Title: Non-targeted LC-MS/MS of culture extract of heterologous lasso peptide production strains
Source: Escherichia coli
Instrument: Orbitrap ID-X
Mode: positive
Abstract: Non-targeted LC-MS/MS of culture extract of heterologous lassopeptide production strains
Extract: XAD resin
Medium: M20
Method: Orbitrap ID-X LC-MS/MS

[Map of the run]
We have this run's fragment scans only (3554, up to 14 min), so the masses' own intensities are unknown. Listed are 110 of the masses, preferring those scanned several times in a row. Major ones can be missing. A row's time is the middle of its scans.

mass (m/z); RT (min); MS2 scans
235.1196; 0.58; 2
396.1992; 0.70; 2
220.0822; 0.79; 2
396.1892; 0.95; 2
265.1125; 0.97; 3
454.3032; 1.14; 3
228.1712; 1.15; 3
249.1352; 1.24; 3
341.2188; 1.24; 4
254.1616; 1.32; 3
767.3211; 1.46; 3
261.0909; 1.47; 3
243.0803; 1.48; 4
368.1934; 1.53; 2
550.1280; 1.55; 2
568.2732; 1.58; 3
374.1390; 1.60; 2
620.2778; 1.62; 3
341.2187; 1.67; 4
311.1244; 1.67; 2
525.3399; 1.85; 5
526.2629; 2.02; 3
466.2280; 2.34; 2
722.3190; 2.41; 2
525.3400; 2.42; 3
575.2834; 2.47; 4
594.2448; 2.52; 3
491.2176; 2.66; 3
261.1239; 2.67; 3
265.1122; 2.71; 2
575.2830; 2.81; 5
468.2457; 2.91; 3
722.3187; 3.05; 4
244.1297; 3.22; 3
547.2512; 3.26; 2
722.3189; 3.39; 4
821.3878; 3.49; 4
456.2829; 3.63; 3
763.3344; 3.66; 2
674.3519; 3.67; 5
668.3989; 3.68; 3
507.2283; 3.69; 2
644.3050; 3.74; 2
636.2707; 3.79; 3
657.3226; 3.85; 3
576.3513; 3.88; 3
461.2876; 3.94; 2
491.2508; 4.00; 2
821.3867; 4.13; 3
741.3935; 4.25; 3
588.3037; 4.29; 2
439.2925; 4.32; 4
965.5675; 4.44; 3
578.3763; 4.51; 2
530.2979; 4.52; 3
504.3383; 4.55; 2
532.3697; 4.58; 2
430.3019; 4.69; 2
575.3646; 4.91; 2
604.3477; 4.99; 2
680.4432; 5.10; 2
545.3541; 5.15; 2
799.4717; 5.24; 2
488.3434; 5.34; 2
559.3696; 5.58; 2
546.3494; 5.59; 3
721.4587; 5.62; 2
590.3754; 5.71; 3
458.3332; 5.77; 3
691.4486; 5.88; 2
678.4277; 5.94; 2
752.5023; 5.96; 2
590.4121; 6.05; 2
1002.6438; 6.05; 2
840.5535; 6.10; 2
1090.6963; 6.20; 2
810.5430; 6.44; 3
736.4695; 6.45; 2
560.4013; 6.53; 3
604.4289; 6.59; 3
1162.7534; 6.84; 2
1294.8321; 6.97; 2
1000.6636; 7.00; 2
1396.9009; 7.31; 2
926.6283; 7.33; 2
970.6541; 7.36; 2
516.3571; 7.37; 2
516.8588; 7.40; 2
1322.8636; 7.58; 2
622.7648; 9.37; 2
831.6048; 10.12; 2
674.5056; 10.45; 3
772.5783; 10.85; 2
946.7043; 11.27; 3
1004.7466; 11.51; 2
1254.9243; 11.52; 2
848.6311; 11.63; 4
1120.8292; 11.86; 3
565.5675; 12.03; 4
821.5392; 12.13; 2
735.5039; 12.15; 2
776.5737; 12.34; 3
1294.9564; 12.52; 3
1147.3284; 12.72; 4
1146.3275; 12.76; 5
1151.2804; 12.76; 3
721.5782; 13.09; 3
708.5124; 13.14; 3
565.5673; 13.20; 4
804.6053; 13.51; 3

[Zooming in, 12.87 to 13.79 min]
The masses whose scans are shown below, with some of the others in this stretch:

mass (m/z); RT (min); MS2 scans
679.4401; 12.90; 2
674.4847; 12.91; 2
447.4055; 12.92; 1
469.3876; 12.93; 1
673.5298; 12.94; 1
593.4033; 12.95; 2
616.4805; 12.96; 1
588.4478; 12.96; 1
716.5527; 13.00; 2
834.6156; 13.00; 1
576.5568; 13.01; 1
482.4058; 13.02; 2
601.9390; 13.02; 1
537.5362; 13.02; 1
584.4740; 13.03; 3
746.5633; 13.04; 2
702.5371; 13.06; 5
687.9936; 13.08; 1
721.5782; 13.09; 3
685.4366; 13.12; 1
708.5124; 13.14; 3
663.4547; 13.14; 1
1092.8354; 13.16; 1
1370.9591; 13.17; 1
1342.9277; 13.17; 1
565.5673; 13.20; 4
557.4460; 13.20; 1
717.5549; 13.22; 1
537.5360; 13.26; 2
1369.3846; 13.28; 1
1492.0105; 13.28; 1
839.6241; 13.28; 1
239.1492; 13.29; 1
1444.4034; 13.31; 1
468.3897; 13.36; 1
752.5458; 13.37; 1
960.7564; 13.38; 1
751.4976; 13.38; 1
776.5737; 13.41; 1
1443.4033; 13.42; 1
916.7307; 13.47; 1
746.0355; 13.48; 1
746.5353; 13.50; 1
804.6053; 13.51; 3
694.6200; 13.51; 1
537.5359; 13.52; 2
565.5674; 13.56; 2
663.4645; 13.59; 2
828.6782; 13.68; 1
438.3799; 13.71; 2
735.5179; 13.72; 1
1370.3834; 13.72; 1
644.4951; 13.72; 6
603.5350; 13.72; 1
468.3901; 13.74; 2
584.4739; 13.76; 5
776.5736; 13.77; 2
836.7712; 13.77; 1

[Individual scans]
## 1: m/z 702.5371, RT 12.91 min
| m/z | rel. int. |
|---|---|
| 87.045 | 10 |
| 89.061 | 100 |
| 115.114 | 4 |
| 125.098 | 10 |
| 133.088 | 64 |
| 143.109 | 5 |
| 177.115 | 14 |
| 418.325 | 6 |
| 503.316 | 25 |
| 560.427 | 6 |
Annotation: Ion formula probably C35H76NO12+.

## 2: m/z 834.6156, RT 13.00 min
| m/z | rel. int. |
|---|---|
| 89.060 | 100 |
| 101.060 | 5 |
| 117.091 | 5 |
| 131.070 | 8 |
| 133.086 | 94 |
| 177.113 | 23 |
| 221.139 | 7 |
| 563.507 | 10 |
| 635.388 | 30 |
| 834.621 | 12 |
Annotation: Small ions: 131.070 C6H11O3+, 101.060 C5H9O2+, 89.060 C4H9O2+. Commonly read as 89.060 (polyethylene glycol unit), though other structures fit.

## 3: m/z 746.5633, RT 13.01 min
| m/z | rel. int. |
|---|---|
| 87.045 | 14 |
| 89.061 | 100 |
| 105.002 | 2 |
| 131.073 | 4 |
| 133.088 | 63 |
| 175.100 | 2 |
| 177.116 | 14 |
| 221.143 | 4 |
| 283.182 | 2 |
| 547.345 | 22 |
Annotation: Ion formula probably C37H80NO13+.

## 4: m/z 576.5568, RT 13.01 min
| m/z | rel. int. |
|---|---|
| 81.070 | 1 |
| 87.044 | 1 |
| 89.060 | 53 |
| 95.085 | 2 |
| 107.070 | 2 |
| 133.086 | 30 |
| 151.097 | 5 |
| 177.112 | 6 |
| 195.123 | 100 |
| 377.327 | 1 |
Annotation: Likely formula C34H70O5 ([M+NH4]+, ion C34H74NO5+). Estimated probability 0.87.
Possible structures for C34H70O5 [M+NH4]+ (probability): CCCCCCCCCCCCCCCCCCCCCCCCCCOCCOCCOCCOCCO (in silico), p=0.17; CCCCCCCCCCCCCOCCOCCOCCOCCOCCCCCCCCCCCCC, p=0.07; not listed, p=0.76
Peak formulas, by exact mass: m/z 195.123 C8H19O5+; m/z 151.097 C6H15O4+

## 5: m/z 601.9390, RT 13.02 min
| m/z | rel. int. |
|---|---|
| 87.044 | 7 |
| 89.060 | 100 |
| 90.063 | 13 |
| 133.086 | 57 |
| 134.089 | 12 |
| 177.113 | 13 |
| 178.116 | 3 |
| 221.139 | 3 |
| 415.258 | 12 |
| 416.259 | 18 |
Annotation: Small ions: 89.060 C4H9O2+, 87.044 C4H7O2+. Commonly read as 89.060 (polyethylene glycol unit), though other structures fit.

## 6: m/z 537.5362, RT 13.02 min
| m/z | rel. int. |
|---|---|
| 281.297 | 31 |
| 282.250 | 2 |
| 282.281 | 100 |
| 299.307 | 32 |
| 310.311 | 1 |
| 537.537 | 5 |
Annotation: Composition C34H69N2O2+; not identified further.

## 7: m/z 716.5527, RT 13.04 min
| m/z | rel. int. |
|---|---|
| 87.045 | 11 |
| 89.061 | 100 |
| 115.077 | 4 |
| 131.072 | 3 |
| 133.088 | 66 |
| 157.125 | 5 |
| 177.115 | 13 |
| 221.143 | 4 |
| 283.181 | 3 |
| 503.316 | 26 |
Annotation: Ion formula probably C36H78NO12+. A better scan would help confirm this.

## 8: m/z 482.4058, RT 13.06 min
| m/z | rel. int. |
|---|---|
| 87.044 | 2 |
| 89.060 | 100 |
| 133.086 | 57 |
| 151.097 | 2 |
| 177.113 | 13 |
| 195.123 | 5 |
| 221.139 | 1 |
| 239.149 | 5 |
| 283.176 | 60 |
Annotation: Likely formula C25H52O7 ([M+NH4]+, ion C25H56NO7+). Estimated probability 0.89.
Possible structures for C25H52O7 [M+NH4]+ (probability): CCCCCCCCCCCCCOCCOCCOCCOCCOCCOCCO, p=0.27; CCCCCCCCCCCC(C)OCCOCCOCCOCCOCCOCCO (in silico), p=0.08; not listed, p=0.65
Peak formulas, by exact mass: m/z 283.176 C12H27O7+; m/z 239.149 C10H23O6+; m/z 195.123 C8H19O5+

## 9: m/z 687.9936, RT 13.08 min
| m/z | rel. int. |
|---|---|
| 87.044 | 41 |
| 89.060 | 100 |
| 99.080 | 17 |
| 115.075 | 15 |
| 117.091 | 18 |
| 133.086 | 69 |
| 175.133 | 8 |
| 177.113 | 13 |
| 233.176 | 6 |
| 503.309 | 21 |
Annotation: Small ions: 117.091 C6H13O2+, 115.075 C6H11O2+, 99.080 C6H11O+, 89.060 C4H9O2+, 87.044 C4H7O2+. Commonly read as 89.060 (polyethylene glycol unit), though other structures fit.

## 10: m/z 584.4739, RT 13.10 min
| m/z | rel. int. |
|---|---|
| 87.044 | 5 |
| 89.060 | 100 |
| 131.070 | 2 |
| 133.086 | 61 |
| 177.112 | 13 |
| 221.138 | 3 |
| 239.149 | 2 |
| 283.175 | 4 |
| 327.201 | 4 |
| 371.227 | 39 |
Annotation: Tentatively CCCCCCCCCCCCCCOCCOCCOCCOCCOCCOCCOCCOCCO or a related isomer (C30H62O9, [M+NH4]+). Estimated probability 0.60.
Peak formulas, by exact mass: m/z 371.227 C16H35O9+; m/z 177.112 C8H17O4+; m/z 89.060 C4H9O2+; m/z 87.044 C4H7O2+

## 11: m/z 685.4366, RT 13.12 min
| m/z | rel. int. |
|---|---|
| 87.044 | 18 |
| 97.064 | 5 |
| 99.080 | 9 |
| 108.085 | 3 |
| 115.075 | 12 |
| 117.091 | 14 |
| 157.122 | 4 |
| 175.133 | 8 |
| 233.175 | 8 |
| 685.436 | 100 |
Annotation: Composition C42H63NaO4P+; not identified further. Another ion of the same compound would help confirm this.

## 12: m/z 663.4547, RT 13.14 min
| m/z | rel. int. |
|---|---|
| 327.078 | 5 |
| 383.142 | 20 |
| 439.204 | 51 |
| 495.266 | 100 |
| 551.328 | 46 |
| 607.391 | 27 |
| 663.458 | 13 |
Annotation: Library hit: Tris(2,4-di-tert-butylphenyl)phosphate; C42H63O4P; [M+H]+; CC(C)(C)c1ccc(OP(=O)(Oc2ccc(C(C)(C)C)cc2C(C)(C)C)Oc2ccc(C(C)(C)C)cc2C(C)(C)C)c(C(C)(C)C)c1.
Peak formulas, by exact mass: m/z 663.458 C42H64O4P+ (precursor); m/z 607.391 C38H56O4P+ loss of C4H8; m/z 551.328 C34H48O4P+; m/z 495.266 C30H40O4P+; m/z 439.204 C26H32O4P+; m/z 383.142 C22H24O4P+

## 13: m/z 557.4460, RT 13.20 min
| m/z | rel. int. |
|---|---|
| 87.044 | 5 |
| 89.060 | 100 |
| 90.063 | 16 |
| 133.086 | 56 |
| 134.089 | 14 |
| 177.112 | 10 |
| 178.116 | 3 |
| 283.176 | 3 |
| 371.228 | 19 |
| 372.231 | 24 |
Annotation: [M+NH4]+ of C28H58O9; probably Octaethylene glycol monododecyl ether, CCCCCCCCCCCCOCCOCCOCCOCCOCCOCCOCCOCCO or a near isomer. What was isolated is the M+1 isotope of that ion. Estimated probability 0.70.

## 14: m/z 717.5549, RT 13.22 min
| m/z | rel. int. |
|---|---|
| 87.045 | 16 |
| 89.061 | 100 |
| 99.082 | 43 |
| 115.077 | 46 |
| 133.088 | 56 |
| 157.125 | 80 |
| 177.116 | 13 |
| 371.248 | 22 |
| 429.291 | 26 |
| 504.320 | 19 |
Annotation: Ion formula probably C36H78NO12+. What was isolated is the M+1 isotope of that ion.

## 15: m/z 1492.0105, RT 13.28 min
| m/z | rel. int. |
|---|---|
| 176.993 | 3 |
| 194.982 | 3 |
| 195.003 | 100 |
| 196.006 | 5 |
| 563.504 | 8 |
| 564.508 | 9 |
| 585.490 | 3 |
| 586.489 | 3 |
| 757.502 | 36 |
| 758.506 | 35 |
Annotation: Ion formula probably C78H150NaO20P2+.
Peak formulas, by exact mass: m/z 195.003 C3H9NaO6P+

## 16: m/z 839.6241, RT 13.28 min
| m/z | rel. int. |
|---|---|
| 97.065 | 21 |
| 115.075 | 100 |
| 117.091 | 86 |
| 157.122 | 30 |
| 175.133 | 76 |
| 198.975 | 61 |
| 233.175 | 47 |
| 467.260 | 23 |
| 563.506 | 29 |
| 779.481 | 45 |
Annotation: Small ions: 157.122 C9H17O2+, 117.091 C6H13O2+, 115.075 C6H11O2+, 97.065 C6H9O+.

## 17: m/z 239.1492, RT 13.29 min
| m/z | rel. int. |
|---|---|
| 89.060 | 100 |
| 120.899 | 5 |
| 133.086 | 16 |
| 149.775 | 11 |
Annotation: Tentatively pentaethylene glycol, OCCOCCOCCOCCOCCO (C10H22O6, [M+H]+). Estimated probability 0.59.
Possible structures for C10H22O6 [M+H]+ (probability): pentaethylene glycol, OCCOCCOCCOCCOCCO, p=0.59; not listed, p=0.41
Peak formulas, by exact mass: m/z 89.060 C4H9O2+

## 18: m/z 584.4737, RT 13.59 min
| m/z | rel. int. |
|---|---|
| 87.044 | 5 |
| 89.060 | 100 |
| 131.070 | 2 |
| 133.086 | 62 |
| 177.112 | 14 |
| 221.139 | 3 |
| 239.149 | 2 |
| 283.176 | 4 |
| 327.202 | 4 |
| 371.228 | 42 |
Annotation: Tentatively CCCCCCCCCCCCCCOCCOCCOCCOCCOCCOCCOCCOCCO or a related isomer (C30H62O9, [M+NH4]+). Estimated probability 0.60.
Peak formulas, by exact mass: m/z 371.228 C16H35O9+; m/z 327.202 C14H31O8+; m/z 283.176 C12H27O7+; m/z 177.112 C8H17O4+; m/z 89.060 C4H9O2+; m/z 87.044 C4H7O2+

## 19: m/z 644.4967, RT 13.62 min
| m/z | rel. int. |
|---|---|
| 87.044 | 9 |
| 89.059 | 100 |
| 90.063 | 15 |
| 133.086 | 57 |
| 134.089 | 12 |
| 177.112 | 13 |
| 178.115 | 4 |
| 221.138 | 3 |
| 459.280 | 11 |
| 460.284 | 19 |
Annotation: Likely formula C32H66O11 ([M+NH4]+, ion C32H70NO11+). Estimated probability 0.88. Likely class: Organooxygen compounds.
Possible structures for C32H66O11 [M+NH4]+ (probability): CCCCCCCCCCCCOCCOCCOCCOCCOCCOCCOCCOCCOCCOCCO, p=0.37; CC(C)CC(C)CC(CC(C)C)OCCOCCOCCOCCOCCOCCOCCOCCOCCOCCO, p=0.06; CCCCCCCCCCC(C)OCCOCCOCCOCCOCCOCCOCCOCCOCCOCCO (in silico), p=0.04; not listed, p=0.53
Peak formulas, by exact mass: m/z 459.280 C20H43O11+; m/z 177.112 C8H17O4+; m/z 89.059 C4H9O2+; m/z 87.044 C4H7O2+

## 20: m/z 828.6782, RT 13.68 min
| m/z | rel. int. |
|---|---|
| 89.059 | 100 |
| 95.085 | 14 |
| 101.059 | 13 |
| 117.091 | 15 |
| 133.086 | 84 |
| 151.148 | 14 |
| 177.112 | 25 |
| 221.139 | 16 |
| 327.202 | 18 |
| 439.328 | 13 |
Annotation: Small ions: 151.148 C11H19+, 117.091 C6H13O2+, 101.059 C5H9O2+, 95.085 C7H11+, 89.059 C4H9O2+. Commonly read as 89.059 (polyethylene glycol unit), though other structures fit.

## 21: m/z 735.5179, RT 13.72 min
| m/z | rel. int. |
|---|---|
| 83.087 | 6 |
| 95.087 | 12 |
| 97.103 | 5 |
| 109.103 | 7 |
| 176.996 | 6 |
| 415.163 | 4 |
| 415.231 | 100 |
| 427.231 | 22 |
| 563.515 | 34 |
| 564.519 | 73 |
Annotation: Ion formula probably C39H76O10P+. Another ion of the same compound would help confirm this.

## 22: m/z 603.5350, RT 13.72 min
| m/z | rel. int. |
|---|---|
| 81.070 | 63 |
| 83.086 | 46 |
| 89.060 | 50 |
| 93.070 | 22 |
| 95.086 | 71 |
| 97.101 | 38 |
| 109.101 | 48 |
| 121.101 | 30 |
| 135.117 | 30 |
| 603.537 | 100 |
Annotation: Likely formula C39H72O5 ([M+H-H2O]+, ion C39H71O4+). Estimated probability 0.82. Likely class: Glycerolipids.
Peak formulas, by exact mass: m/z 603.537 C39H71O4+ (precursor); m/z 135.117 C10H15+; m/z 121.101 C9H13+; m/z 109.101 C8H13+; m/z 97.101 C7H13+; m/z 95.086 C7H11+; m/z 93.070 C7H9+; m/z 83.086 C6H11+; m/z 81.070 C6H9+

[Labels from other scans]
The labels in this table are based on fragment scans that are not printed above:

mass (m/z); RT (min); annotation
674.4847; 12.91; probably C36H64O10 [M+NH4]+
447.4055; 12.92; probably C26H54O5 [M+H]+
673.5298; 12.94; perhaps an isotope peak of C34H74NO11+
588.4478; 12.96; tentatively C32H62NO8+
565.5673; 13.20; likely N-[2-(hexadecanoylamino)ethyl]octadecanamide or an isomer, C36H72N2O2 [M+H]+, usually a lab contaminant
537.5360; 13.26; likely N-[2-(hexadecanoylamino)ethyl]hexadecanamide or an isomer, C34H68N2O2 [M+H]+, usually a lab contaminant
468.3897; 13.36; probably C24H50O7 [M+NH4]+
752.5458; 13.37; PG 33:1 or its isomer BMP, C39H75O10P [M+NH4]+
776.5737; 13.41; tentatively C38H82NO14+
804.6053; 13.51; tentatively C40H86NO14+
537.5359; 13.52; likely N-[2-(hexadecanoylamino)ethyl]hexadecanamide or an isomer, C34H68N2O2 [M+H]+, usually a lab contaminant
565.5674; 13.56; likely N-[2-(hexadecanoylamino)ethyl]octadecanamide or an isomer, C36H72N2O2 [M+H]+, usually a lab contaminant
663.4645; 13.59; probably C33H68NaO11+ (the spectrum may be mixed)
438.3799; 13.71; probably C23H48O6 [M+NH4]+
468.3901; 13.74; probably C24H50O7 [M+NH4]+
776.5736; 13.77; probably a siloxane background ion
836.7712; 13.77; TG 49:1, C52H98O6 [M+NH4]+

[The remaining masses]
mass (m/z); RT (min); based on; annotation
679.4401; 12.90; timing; probably [M+Na]+ of the molecule that gives 674.4847 (C36H64O10)
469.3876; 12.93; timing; probably [M+Na]+ of the molecule that gives 447.4055 (C26H54O5)
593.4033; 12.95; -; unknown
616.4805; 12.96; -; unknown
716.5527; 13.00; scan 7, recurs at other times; tentatively C36H78NO12+ (perhaps background, or a peak's tail)
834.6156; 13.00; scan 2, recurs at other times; unknown (perhaps background, or a peak's tail)
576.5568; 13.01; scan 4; probably C34H70O5 [M+NH4]+
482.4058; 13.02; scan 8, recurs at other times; probably C25H52O7 [M+NH4]+ (perhaps background, or a peak's tail)
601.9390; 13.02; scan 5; unknown
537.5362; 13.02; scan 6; probably C34H69N2O2+
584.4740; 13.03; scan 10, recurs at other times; tentatively CCCCCCCCCCCCCCOCCOCCOCCOCCOCCOCCOCCOCCO or an isomer, C30H62O9 [M+NH4]+, usually a lab contaminant (perhaps background, or a peak's tail)
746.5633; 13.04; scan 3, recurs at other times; tentatively C37H80NO13+ (perhaps background, or a peak's tail)
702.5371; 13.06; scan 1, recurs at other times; tentatively C35H76NO12+ (perhaps background, or a peak's tail)
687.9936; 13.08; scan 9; unknown
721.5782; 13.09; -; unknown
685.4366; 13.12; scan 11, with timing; probably [M+Na]+ of the molecule that gives 663.4547 (putatively Tris(2,4-di-tert-butylphenyl)phosphate), usually a lab contaminant
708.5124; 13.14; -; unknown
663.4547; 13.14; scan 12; putatively Tris(2,4-di-tert-butylphenyl)phosphate, C42H63O4P [M+H]+, usually a lab contaminant
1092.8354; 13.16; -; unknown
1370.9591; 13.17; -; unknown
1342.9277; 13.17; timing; probably [2M+NH4]+ of the molecule that gives 663.4547 (putatively Tris(2,4-di-tert-butylphenyl)phosphate), usually a lab contaminant
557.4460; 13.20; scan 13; perhaps an isotope peak of C28H62NO9+
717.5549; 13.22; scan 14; perhaps an isotope peak of C36H78NO12+
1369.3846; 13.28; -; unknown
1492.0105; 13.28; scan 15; tentatively C78H150NaO20P2+
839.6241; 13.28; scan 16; unknown
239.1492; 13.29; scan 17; tentatively pentaethylene glycol, C10H22O6 [M+H]+, usually a lab contaminant
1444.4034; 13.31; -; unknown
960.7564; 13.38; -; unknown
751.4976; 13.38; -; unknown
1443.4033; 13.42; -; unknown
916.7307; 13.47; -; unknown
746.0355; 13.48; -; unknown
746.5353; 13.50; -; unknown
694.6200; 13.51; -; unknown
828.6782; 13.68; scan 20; unknown
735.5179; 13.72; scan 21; tentatively C39H76O10P+
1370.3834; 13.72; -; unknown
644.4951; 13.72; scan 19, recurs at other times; probably C32H66O11 [M+NH4]+ (perhaps background, or a peak's tail)
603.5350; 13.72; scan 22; probably C39H72O5 [M+H-H2O]+
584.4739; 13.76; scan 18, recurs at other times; tentatively CCCCCCCCCCCCCCOCCOCCOCCOCCOCCOCCOCCOCCO or an isomer, C30H62O9 [M+NH4]+, usually a lab contaminant (perhaps background, or a peak's tail)

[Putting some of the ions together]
- At 12.91 min, 2 masses probably come from one molecule, C36H64O10: 674.4847 [M+NH4]+ and 679.4401 [M+Na]+.
- At 12.92 min, 2 masses probably come from one molecule, C26H54O5: 447.4055 [M+H]+ and 469.3876 [M+Na]+.
- At 13.14 min, 3 masses probably come from one molecule, putatively Tris(2,4-di-tert-butylphenyl)phosphate (C42H63O4P), usually a lab contaminant: 663.4547 [M+H]+, 685.4366 [M+Na]+ and 1342.9277 [2M+NH4]+.